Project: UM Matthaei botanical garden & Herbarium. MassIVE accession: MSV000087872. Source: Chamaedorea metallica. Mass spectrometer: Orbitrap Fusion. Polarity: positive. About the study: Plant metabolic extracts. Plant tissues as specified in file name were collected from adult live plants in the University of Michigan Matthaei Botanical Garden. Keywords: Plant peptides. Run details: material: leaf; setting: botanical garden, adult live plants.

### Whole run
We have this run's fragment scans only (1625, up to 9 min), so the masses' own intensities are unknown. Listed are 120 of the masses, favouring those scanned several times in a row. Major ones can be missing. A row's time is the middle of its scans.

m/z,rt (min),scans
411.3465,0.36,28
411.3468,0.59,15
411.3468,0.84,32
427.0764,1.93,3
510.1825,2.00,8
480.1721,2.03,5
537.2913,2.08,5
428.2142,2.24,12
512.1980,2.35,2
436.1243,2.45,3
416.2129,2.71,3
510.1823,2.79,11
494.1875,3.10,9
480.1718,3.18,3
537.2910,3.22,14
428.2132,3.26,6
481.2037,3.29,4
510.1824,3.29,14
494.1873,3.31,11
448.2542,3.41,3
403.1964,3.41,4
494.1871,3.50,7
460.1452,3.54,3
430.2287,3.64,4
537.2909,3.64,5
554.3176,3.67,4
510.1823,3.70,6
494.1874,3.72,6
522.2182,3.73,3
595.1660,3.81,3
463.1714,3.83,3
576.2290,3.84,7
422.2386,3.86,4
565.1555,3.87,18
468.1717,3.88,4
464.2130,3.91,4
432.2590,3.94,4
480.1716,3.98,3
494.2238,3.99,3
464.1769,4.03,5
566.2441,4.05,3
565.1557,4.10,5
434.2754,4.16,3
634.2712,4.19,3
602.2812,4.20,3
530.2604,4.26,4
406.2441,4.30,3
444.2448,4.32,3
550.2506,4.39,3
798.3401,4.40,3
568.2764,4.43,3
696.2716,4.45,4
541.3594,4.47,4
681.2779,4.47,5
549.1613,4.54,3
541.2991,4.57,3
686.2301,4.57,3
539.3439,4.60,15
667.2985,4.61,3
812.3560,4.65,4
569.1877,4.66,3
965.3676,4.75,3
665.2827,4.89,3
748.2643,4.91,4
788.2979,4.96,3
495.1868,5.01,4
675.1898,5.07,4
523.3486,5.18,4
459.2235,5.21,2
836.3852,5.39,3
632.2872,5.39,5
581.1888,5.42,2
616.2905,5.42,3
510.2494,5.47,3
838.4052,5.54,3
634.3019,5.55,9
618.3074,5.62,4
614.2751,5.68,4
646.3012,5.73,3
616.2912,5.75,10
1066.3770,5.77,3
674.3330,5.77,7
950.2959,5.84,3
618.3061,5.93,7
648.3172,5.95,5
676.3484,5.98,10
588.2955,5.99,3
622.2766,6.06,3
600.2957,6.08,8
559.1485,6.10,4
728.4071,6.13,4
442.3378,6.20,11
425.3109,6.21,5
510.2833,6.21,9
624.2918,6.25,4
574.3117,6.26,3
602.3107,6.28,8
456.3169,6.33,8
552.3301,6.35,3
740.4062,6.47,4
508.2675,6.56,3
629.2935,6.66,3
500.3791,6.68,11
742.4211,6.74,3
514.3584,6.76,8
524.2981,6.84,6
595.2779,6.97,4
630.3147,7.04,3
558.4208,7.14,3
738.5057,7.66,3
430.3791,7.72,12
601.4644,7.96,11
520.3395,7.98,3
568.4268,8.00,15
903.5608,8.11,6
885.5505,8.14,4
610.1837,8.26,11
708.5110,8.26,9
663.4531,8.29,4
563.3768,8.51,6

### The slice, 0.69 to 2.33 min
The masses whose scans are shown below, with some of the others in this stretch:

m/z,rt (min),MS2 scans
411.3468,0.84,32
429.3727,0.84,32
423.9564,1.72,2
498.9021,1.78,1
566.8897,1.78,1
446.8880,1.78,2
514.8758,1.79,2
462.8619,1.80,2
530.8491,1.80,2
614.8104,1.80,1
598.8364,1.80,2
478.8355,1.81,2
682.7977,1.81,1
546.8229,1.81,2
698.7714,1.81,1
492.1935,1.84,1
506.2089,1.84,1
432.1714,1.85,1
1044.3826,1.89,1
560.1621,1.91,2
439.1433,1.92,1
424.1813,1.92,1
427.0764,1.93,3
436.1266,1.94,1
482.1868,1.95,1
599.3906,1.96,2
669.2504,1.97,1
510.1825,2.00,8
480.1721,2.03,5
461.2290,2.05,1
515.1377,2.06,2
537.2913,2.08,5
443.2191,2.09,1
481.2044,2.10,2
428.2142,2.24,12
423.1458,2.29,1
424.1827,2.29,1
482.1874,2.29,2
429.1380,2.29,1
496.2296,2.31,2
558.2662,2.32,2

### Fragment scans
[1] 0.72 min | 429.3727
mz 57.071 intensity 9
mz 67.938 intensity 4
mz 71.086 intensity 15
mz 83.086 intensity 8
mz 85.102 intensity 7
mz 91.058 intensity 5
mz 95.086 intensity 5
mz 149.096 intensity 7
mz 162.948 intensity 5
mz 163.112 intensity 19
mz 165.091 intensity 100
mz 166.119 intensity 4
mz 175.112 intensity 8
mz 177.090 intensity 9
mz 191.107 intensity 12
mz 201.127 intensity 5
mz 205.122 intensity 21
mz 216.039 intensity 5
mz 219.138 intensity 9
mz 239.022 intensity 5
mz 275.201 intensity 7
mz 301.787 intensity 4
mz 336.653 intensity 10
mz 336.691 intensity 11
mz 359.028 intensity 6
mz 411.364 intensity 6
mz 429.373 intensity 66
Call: Composition C29H49O2+; not identified further. Estimated probability 0.99. Class: Prenol lipids.
Peak formulas, by exact mass: 57.071 = C4H9+ | 71.086 = C5H11+ | 83.086 = C6H11+ | 85.102 = C6H13+ | 95.086 = C7H11+ | 149.096 = C10H13O+ | 163.112 = C11H15O+ | 165.091 = C10H13O2+ | 175.112 = C12H15O+ | 177.090 = C11H13O2+ | 191.107 = C12H15O2+ | 201.127 = C14H17O+ | 205.122 = C13H17O2+ | 219.138 = C14H19O2+ | 275.201 = C18H27O2+ | 411.364 = C29H47O+ | 429.373 = precursor

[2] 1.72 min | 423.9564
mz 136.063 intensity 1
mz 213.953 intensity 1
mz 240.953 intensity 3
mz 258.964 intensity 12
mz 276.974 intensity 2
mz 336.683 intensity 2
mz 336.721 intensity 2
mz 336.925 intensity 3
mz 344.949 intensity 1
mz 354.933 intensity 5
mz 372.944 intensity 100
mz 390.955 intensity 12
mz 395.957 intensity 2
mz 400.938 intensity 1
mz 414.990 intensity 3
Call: Likely inorganic or metal-containing ion. Estimated probability 0.80.

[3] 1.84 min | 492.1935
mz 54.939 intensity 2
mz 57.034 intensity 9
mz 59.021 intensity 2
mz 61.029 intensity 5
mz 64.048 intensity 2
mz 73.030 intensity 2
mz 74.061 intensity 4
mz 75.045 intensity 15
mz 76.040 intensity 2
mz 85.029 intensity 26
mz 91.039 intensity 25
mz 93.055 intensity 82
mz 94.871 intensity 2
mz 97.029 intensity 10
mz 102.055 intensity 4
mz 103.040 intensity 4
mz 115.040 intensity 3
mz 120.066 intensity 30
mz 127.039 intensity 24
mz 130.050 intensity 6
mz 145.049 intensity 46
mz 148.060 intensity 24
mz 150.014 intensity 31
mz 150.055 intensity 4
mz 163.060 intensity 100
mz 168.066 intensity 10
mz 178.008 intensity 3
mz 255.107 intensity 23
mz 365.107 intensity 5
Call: Composition C17H34NO15+; not identified further. Estimated probability 0.90. Class: Organooxygen compounds. This scan alone may not settle the call.
Peak formulas, by exact mass: 57.034 = C3H5O+ | 61.029 = C2H5O2+ | 75.045 = C3H7O2+ | 85.029 = C4H5O2+ | 91.039 = C3H7O3+ | 93.055 = C3H9O3+ | 97.029 = C5H5O2+ | 103.040 = C4H7O3+ | 145.049 = C6H9O4+ | 150.055 = C8H8NO2+ | 163.060 = C6H11O5+ | 168.066 = C8H10NO3+ | 255.107 = C9H19O8+ | 365.107 = C14H21O11+

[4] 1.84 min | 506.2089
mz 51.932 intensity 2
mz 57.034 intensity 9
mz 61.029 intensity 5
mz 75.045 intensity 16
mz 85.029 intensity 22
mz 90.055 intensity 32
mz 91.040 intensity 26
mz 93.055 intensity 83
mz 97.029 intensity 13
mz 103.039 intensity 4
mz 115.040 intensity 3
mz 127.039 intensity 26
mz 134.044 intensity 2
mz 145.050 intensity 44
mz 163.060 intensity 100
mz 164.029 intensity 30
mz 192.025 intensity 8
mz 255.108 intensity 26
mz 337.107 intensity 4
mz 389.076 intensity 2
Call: Best ion formula, uncertain: C18H36NO15+. Estimated probability 0.83.
Peak formulas, by exact mass: 57.034 = C3H5O+ | 61.029 = C2H5O2+ | 75.045 = C3H7O2+ | 85.029 = C4H5O2+ | 91.040 = C3H7O3+ | 93.055 = C3H9O3+ | 97.029 = C5H5O2+ | 103.039 = C4H7O3+ | 145.050 = C6H9O4+ | 163.060 = C6H11O5+ | 255.108 = C9H19O8+

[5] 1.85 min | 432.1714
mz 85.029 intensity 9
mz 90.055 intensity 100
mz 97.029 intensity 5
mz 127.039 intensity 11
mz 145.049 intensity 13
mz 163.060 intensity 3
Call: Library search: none. Candidate ion formulas, none certain: C15H30NO13+ 0.90. If C15H30NO13+: peaks explained: 145.049 C6H9O4+, 97.029 C5H5O2+, 85.029 C4H5O2+.

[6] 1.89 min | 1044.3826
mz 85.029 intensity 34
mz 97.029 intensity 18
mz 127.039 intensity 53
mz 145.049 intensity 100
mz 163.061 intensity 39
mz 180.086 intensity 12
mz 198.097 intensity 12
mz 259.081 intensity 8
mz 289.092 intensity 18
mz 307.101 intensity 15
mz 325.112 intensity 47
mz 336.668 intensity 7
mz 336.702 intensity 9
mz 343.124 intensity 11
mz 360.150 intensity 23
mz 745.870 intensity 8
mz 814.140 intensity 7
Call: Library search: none. No confident formula. Small ions: 97.029 C5H5O2+, 85.029 C4H5O2+.

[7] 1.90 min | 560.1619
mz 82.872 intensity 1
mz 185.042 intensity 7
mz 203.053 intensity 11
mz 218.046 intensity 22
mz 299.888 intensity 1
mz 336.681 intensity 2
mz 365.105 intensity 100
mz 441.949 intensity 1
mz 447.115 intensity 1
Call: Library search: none. Candidate ion formulas, none certain: C24H34NO10S2+ 0.60. If C24H34NO10S2+: peaks explained: 218.046 C11H8NO4+, 203.053 C12H11OS+, 185.042 C12H9S+.

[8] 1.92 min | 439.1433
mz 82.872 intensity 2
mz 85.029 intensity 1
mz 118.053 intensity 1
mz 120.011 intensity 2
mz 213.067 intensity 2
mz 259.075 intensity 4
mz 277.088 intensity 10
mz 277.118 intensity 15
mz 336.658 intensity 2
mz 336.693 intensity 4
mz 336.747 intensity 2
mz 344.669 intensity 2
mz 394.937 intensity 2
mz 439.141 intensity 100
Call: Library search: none. Candidate ion formulas, none certain: C22H23N4O4S+ 0.29. Small ions: 85.029 C4H5O2+.

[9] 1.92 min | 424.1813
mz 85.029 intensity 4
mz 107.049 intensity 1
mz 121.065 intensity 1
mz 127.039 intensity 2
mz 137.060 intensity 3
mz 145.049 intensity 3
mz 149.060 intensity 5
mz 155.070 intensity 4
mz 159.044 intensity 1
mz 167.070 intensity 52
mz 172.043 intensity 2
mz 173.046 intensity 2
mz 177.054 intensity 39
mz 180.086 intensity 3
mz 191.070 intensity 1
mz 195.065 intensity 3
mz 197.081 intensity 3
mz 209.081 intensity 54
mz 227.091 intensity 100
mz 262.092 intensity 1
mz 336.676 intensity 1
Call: C17H30NO11+; most likely C17H26O11 as [M+NH4]+. No structure assigned. Estimated probability 0.99.
Chance of each structure for C17H26O11 [M+NH4]+: COc1cc(C(O)C(O)CO)cc(OC)c1OC1OC(CO)C(O)C(O)C1O 0.15 | COc1cc(C(O)C(CO)OC2OC(CO)C(O)C(O)C2O)cc(OC)c1O 0.13 | COc1cc(C(OC2OC(CO)C(O)C(O)C2O)C(O)CO)cc(OC)c1O 0.12 | COc1cc(C(O)C(O)COC2OC(CO)C(O)C(O)C2O)cc(OC)c1O 0.03 | other 0.57
Peak formulas, by exact mass: 149.060 = C9H9O2+ | 155.070 = C8H11O3+ | 167.070 = C9H11O3+ | 177.054 = C10H9O3+ | 209.081 = C11H13O4+ | 227.091 = C11H15O5+

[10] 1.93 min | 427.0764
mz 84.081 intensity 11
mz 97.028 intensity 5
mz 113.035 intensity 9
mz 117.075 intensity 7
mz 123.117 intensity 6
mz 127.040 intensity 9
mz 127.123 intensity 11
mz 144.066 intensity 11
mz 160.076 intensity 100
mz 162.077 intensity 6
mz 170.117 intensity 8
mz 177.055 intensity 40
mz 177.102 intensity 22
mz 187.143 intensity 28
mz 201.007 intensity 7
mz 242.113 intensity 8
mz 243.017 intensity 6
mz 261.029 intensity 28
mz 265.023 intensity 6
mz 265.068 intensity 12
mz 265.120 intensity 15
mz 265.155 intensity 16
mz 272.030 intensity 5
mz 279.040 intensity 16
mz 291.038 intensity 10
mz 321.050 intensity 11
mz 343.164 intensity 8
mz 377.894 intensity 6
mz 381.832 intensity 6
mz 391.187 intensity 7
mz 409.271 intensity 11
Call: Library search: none. No confident formula. Small ions: 144.066 C6H10NO3+, 127.123 C7H15N2+, 123.117 C9H15+, 84.081 C5H10N+.

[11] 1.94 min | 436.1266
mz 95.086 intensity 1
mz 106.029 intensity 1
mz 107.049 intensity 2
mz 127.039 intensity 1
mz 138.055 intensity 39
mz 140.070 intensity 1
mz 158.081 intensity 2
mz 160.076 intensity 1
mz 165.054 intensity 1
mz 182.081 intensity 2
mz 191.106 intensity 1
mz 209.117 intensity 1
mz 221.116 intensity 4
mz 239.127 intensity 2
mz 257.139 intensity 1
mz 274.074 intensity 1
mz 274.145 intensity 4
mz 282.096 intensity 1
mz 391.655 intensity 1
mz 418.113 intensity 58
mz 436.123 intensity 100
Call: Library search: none. Candidate ion formulas, none certain: C15H27NNaO10S+ 0.08.

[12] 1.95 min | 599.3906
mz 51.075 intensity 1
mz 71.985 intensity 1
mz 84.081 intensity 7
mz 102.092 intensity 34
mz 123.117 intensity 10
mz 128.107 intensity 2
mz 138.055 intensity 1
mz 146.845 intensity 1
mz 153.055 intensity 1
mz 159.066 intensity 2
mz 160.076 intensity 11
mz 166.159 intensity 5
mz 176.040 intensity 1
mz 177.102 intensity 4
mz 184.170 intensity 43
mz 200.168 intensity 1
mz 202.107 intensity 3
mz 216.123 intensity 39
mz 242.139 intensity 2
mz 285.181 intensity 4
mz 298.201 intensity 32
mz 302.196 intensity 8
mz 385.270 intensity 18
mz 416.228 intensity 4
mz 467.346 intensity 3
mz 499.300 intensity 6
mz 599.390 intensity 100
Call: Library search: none. Candidate ion formulas, none certain: C31H55N2O9+ 0.29. Small ions: 166.159 C11H20N+, 123.117 C9H15+, 102.092 C5H12NO+, 84.081 C5H10N+. Possible markers: 84.081 (lysine or pipecolate immonium).

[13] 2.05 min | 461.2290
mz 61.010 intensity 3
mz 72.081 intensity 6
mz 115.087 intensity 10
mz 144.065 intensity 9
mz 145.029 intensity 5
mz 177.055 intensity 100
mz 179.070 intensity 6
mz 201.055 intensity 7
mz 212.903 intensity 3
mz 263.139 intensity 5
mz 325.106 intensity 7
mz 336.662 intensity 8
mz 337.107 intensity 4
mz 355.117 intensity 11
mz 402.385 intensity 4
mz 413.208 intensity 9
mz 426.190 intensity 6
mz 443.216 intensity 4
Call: Best ion formula, uncertain: C24H33N2O7+. Another ion of the same compound would help confirm this. Estimated probability 0.78.
Peak formulas, by exact mass: 72.081 = C4H10N+ | 115.087 = C5H11N2O+ | 144.065 = C6H10NO3+ | 145.029 = C9H5O2+ | 177.055 = C10H9O3+ | 179.070 = C10H11O3+ | 201.055 = C12H9O3+ | 263.139 = C14H19N2O3+ | 413.208 = C23H29N2O5+ | 426.190 = C24H28NO6+

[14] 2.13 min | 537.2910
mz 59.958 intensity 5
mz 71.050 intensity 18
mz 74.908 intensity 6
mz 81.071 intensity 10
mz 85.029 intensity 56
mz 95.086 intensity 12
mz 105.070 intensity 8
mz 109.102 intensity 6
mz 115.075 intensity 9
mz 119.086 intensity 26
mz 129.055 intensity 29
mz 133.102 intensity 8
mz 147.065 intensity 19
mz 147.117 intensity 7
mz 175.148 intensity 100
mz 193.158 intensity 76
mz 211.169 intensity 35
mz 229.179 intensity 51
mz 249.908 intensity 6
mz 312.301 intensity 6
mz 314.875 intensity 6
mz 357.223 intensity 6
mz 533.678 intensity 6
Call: C25H45O12+; most likely C25H44O12 as [M+H]+. No structure assigned. Estimated probability 0.87.
Peak formulas, by exact mass: 71.050 = C4H7O+ | 81.071 = C6H9+ | 85.029 = C4H5O2+ | 95.086 = C7H11+ | 105.070 = C8H9+ | 109.102 = C8H13+ | 115.075 = C6H11O2+ | 119.086 = C9H11+ | 129.055 = C6H9O3+ | 133.102 = C10H13+ | 147.065 = C6H11O4+ | 147.117 = C11H15+ | 175.148 = C13H19+ | 193.158 = C13H21O+ | 211.169 = C13H23O2+ | 229.179 = C13H25O3+

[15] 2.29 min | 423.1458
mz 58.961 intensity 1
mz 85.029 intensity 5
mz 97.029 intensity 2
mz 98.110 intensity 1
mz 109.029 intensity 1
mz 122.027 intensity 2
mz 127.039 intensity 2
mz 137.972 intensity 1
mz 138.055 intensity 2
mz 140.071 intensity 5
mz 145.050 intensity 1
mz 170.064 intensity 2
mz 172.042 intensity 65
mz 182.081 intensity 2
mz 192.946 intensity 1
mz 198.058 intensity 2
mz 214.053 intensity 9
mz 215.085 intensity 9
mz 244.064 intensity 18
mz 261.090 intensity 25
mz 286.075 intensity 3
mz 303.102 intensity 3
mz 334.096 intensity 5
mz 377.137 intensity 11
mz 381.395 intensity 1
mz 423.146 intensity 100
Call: C16H27N2O9S+; most likely C16H26N2O9S as [M+H]+. No structure assigned. Estimated probability 0.88.
Peak formulas, by exact mass: 85.029 = C4H5O2+ | 140.071 = C7H10NO2+ | 172.042 = C7H10NO2S+ | 215.085 = C9H15N2O2S+ | 244.064 = C10H14NO4S+ | 261.090 = C10H17N2O4S+ | 286.075 = C12H16NO5S+ | 303.102 = C12H19N2O5S+ | 334.096 = C13H20NO7S+ | 377.137 = C15H25N2O7S+ | 423.146 = precursor

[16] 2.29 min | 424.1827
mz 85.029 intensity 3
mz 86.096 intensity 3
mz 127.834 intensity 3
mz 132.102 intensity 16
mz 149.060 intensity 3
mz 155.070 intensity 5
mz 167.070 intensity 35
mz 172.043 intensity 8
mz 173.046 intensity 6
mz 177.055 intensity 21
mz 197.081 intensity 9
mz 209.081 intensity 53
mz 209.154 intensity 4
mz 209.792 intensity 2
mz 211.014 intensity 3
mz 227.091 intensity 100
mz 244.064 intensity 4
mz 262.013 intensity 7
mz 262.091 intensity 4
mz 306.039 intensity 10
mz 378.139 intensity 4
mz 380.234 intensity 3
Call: C17H30NO11+; most likely C17H26O11 as [M+NH4]+. No structure assigned. Estimated probability 0.94.
Chance of each structure for C17H26O11 [M+NH4]+: COc1cc(C(O)C(O)CO)cc(OC)c1OC1OC(CO)C(O)C(O)C1O 0.15 | COc1cc(C(O)C(CO)OC2OC(CO)C(O)C(O)C2O)cc(OC)c1O 0.13 | COc1cc(C(OC2OC(CO)C(O)C(O)C2O)C(O)CO)cc(OC)c1O 0.12 | COc1cc(C(O)C(O)COC2OC(CO)C(O)C(O)C2O)cc(OC)c1O 0.03 | other 0.57
Peak formulas, by exact mass: 155.070 = C8H11O3+ | 167.070 = C9H11O3+ | 177.055 = C10H9O3+ | 197.081 = C10H13O4+ | 209.081 = C11H13O4+ | 209.154 = C13H21O2+ | 227.091 = C11H15O5+ | 262.091 = C10H16NO7+ | 378.139 = C15H24NO10+

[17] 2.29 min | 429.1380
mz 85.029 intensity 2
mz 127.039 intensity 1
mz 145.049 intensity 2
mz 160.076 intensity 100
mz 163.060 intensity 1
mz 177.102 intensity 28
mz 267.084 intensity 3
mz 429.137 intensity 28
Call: Comes out with scan 16, and the two masses fit one molecule, C17H26O11, as [M+NH4]+ there and [M+Na]+ here. That would make the ion C17H26NaO11+.

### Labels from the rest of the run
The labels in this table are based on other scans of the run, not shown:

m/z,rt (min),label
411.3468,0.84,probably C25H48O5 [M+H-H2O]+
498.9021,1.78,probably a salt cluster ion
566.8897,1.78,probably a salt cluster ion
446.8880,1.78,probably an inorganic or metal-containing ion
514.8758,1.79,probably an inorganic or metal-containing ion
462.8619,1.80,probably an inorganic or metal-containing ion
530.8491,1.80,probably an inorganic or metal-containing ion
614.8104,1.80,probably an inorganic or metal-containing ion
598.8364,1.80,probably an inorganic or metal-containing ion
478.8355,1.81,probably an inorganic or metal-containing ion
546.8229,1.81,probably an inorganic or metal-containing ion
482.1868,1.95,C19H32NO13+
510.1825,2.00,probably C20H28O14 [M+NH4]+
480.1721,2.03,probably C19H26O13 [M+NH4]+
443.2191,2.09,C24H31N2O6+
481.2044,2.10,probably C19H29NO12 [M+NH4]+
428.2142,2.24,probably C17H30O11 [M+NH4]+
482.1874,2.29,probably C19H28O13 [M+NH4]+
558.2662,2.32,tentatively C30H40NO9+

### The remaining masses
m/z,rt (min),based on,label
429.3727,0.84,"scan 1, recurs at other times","C29H49O2+ (perhaps background, or a peak's tail)"
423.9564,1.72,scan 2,probably an inorganic or metal-containing ion
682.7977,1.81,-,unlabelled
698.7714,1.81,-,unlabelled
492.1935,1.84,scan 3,probably C17H34NO15+
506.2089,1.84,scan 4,tentatively C18H36NO15+
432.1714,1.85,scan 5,unlabelled
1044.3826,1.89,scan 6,unlabelled
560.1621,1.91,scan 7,unlabelled
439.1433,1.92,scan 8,unlabelled
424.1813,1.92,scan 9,probably C17H26O11 [M+NH4]+
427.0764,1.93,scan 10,unlabelled
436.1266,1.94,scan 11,unlabelled
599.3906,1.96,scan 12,unlabelled
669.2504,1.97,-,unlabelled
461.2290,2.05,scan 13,tentatively C24H33N2O7+
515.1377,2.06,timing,probably [M+Na]+ of the molecule that gives 510.1825 (C20H28O14)
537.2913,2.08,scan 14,probably C25H44O12 [M+H]+
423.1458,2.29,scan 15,probably C16H26N2O9S [M+H]+
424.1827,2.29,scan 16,probably C17H26O11 [M+NH4]+
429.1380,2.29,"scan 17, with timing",probably [M+Na]+ of the molecule that gives 424.1827 (C17H26O11)
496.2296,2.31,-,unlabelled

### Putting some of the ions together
- At 2.00 min, 2 masses probably come from one molecule, C20H28O14: 510.1825 [M+NH4]+ and 515.1377 [M+Na]+.
- At 2.29 min, 2 masses probably come from one molecule, C17H26O11: 424.1827 [M+NH4]+ and 429.1380 [M+Na]+.